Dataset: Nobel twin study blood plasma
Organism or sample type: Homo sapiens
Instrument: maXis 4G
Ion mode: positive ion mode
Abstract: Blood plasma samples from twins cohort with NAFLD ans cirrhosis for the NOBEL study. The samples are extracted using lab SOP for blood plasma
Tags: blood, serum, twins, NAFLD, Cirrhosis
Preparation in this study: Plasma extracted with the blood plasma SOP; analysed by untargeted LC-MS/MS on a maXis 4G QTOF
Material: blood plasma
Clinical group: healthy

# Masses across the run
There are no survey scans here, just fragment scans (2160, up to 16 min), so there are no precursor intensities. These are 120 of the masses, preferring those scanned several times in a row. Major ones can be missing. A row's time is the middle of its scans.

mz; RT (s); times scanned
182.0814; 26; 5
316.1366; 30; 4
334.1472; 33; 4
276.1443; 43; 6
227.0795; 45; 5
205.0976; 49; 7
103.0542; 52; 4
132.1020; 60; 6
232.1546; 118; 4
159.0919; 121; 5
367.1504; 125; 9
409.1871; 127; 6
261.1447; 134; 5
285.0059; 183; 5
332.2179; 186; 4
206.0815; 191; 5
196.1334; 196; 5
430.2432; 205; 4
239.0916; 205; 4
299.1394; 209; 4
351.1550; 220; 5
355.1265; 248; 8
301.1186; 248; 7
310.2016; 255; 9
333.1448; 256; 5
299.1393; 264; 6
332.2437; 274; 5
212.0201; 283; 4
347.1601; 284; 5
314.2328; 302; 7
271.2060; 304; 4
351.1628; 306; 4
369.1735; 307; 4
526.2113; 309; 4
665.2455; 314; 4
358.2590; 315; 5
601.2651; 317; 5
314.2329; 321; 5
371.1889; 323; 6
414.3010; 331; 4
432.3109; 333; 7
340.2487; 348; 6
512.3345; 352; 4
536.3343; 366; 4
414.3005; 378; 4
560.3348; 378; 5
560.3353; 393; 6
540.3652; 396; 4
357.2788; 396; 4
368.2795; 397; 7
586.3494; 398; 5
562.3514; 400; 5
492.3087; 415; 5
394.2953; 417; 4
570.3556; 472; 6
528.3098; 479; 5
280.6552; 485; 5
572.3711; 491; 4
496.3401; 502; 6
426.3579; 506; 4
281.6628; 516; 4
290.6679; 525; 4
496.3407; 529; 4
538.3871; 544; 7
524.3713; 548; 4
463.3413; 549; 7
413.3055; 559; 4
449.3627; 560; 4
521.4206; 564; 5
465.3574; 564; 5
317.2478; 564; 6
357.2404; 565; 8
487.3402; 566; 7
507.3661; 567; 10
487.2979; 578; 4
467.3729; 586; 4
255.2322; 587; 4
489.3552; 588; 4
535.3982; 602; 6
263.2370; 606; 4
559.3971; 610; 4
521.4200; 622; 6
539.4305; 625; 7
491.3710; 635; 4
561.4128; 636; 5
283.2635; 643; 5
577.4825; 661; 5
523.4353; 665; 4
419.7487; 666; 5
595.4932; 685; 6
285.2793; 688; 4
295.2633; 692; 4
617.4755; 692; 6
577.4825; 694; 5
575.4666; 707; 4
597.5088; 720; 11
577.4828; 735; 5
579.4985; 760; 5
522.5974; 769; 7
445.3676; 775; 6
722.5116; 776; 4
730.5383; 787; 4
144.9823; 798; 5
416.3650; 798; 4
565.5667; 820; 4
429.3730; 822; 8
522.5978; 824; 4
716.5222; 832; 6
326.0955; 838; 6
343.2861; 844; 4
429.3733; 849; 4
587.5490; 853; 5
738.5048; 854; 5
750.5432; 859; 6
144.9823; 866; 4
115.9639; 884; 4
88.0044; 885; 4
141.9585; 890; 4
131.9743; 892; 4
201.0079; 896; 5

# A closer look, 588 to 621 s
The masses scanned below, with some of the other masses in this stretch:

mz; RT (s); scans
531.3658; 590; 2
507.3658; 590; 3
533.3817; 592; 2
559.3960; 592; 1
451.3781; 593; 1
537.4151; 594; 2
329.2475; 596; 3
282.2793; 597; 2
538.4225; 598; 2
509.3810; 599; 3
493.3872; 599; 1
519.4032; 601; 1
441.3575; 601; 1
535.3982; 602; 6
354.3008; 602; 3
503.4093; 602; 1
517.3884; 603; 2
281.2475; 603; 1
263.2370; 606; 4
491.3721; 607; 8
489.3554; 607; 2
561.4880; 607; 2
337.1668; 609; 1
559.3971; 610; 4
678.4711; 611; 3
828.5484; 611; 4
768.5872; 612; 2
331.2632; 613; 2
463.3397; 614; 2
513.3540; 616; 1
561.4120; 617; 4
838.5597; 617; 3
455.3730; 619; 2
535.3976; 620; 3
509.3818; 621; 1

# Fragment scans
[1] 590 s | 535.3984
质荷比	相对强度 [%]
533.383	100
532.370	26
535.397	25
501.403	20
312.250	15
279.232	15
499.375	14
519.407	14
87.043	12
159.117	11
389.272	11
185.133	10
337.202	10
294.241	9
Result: Best ion formula, uncertain: C32H55O6+.

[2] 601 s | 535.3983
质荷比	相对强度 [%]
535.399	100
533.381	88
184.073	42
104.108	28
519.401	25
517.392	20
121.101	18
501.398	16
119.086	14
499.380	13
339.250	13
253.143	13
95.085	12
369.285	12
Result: By mass alone: 121.101 C9H13+, 119.086 C9H11+, 95.085 C7H11+. No formula scored well. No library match.

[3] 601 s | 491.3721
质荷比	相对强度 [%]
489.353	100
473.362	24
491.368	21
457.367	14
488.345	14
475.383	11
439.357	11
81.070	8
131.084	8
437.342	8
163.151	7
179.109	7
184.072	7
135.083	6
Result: Best ion formula, uncertain: C30H51O5+.

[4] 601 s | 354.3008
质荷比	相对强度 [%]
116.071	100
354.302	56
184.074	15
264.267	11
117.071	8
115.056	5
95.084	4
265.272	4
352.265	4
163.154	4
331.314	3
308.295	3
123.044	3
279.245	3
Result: By mass alone: 116.071 C5H10NO2+. Candidate ion formulas, none certain: C21H40NO3+ 0.48. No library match.

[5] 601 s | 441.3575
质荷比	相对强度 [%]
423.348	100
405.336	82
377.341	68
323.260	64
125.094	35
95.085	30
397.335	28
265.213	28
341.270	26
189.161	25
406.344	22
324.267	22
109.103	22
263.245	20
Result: Best ion formula, uncertain: C26H49O5+.

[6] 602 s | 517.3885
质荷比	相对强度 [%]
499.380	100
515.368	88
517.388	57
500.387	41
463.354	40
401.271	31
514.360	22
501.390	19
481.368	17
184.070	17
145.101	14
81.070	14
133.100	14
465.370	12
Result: Composition C32H53O5+; not identified further.

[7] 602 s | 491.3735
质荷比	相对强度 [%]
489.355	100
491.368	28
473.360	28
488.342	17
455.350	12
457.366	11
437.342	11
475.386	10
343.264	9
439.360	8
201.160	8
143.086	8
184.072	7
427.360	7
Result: Best ion formula, uncertain: C30H51O5+.

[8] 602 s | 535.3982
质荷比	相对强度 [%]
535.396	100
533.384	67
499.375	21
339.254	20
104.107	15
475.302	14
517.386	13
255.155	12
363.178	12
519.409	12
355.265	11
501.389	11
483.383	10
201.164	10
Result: Best ion formula, uncertain: C32H55O6+. Another ion of the same compound would help confirm this.

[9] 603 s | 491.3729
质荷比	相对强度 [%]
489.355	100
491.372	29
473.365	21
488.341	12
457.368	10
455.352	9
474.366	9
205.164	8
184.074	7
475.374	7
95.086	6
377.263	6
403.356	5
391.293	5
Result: Composition C30H51O5+; not identified further.

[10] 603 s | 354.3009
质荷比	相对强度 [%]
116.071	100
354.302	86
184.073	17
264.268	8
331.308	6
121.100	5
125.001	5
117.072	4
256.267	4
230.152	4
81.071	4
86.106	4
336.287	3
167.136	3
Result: Likely formula C21H39NO3 ([M+H]+, ion C21H40NO3+). Confidence 0.90.
Assigned peaks: 354.302 C21H40NO3+ precursor | 264.268 C18H34N+ (C3H6O3 lost) | 116.071 C5H10NO2+

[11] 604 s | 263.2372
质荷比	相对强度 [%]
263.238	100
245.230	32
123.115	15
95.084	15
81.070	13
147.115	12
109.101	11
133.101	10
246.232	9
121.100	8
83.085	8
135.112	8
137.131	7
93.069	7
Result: Composition C18H31O+; not identified further. A better scan would help confirm this.

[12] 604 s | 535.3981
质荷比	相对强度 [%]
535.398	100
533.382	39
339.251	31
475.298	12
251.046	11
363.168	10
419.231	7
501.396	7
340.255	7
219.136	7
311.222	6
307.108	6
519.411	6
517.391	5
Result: Best ion formula, uncertain: C32H55O6+. Another ion of the same compound would help confirm this.

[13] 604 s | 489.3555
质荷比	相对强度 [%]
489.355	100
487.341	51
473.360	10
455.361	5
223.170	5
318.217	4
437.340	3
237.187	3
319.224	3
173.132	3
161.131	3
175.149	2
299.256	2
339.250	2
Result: Best ion formula, uncertain: C28H50NaO5+.

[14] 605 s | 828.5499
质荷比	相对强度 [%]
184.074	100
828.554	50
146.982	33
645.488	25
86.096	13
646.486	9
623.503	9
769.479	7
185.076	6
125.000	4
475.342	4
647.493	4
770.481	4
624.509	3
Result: Best ion formula, uncertain: C46H80NNaO8P+. Confidence 0.63.
Assigned peaks: 828.554 C46H80NNaO8P+ precursor | 769.479 C43H71NaO8P+ (C3H9N lost) | 475.342 C29H47O5+ | 146.982 C2H5NaO4P+ | 86.096 C5H12N+

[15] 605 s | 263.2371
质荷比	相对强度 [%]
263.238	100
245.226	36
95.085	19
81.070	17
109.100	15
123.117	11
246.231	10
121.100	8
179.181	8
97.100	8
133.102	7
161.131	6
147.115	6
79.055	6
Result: Composition C18H31O+; not identified further. Confidence 1.00. Likely class: Fatty Acyls.
Assigned peaks: 263.238 C18H31O+ precursor | 245.226 C18H29+ (H2O lost) | 133.102 C10H13+ | 123.117 C9H15+ | 109.100 C8H13+ | 95.085 C7H11+ | 81.070 C6H9+ | 79.055 C6H7+

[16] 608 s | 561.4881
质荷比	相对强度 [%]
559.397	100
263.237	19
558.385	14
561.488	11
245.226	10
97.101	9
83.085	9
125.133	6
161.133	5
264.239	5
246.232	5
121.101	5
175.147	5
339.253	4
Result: Composition C36H65O4+; not identified further. A better scan would help confirm this. Some main peaks are unassigned, so the spectrum may be mixed.

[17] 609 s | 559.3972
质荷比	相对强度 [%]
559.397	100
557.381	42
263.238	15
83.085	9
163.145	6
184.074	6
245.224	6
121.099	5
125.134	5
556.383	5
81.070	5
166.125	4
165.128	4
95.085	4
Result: Best ion formula, uncertain: C32H56NaO6+. A better scan would help confirm this. Confidence 0.70.
Assigned peaks: 559.397 C32H56NaO6+ precursor | 263.238 C18H31O+ | 165.128 C11H17O+ | 95.085 C7H11+ | 83.085 C6H11+ | 81.070 C6H9+

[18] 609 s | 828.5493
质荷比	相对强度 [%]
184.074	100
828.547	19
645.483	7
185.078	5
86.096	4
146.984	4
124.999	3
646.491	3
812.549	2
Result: Best ion formula, uncertain: C46H80NNaO8P+. Confidence 0.63. Likely class: Glycerophospholipids.
Assigned peaks: 828.547 C46H80NNaO8P+ precursor | 645.483 C34H71NaO7P+ | 86.096 C5H12N+

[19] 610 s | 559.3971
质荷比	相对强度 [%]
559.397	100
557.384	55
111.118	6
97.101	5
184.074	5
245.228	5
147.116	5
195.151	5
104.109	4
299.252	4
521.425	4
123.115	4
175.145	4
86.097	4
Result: Best ion formula, uncertain: C32H56NaO6+.

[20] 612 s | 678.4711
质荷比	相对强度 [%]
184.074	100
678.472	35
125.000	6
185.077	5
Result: Likely formula C35H68NO9P ([M+H]+, ion C35H69NO9P+). Confidence 0.79.
Assigned peaks: 678.472 C35H69NO9P+ precursor | 184.074 C5H15NO4P+ | 125.000 C2H6O4P+

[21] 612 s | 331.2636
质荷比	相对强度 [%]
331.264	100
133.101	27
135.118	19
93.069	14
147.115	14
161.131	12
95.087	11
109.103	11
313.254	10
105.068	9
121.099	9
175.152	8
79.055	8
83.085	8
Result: Composition C22H35O2+; not identified further.

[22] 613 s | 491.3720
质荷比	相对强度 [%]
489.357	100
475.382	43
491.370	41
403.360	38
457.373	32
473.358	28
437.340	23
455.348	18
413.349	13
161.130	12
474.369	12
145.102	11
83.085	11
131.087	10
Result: Composition C30H51O5+; not identified further. A better scan would help confirm this.

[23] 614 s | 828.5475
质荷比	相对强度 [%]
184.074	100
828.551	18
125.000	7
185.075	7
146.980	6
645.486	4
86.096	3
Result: Best ion formula, uncertain: C46H80NNaO8P+. A better scan would help confirm this. Confidence 0.76.

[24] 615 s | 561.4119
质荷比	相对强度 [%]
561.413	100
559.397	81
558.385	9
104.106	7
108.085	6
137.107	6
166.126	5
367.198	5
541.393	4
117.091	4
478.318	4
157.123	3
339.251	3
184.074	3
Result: Best ion formula, uncertain: C32H58NaO6+. Another ion of the same compound would help confirm this.

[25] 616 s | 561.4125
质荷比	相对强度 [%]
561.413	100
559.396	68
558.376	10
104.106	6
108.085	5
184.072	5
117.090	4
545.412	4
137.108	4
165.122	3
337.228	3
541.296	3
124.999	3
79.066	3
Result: Best ion formula, uncertain: C32H58NaO6+. Another ion of the same compound would help confirm this.

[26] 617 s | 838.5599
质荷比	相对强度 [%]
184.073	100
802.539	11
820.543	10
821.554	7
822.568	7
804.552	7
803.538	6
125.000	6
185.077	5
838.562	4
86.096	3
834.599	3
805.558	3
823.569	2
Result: Likely formula C46H80NO10P ([M+H]+, ion C46H81NO10P+). Confidence 0.91.
Assigned peaks: 838.562 C46H81NO10P+ precursor | 802.539 C46H77NO8P+ (2 H2O lost) | 184.073 C5H15NO4P+ | 125.000 C2H6O4P+

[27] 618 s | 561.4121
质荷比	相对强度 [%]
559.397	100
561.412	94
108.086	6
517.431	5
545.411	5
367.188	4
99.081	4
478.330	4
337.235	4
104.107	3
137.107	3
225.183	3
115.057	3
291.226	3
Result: Best ion formula, uncertain: C32H58NaO6+. Another ion of the same compound would help confirm this.

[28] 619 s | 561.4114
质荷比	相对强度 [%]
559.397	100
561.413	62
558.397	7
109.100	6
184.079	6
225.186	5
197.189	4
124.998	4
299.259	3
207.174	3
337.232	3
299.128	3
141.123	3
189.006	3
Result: Best ion formula, uncertain: C32H58NaO6+. Another ion of the same compound would help confirm this.

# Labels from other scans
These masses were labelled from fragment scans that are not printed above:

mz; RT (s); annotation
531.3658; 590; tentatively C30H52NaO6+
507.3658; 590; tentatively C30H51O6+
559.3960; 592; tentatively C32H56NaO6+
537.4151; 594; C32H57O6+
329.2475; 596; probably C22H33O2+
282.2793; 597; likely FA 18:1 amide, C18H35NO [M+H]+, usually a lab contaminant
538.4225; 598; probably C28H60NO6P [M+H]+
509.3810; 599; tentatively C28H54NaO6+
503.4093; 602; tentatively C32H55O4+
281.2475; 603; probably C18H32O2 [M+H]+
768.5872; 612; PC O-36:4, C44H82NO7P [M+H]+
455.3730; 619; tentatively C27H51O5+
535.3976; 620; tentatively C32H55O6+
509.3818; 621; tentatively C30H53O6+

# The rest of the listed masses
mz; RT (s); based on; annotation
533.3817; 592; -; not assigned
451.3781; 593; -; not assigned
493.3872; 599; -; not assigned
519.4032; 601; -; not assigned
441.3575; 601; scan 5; tentatively C26H49O5+
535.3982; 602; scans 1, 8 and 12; tentatively C32H55O6+
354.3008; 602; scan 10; probably C21H39NO3 [M+H]+
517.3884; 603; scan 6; probably C32H53O5+
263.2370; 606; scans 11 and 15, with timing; probably [M+H-H2O]+ of the molecule that gives 281.2475 (C18H32O2)
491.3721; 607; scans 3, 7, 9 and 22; tentatively C30H51O5+
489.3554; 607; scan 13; tentatively C28H50NaO5+
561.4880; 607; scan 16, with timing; probably [2M+H]+ of the molecule that gives 281.2475 (C18H32O2)
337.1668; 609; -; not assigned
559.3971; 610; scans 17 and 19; tentatively C32H56NaO6+
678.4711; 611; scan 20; probably C35H68NO9P [M+H]+
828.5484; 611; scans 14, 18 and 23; tentatively C46H80NNaO8P+
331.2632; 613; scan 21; probably C22H35O2+
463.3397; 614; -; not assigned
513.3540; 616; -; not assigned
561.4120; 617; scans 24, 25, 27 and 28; tentatively C32H58NaO6+
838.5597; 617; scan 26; probably C46H80NO10P [M+H]+

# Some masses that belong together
- At 603 s, 3 masses probably come from one molecule, C18H32O2: 281.2475 [M+H]+, 263.2370 [M+H-H2O]+ and 561.4880 [2M+H]+.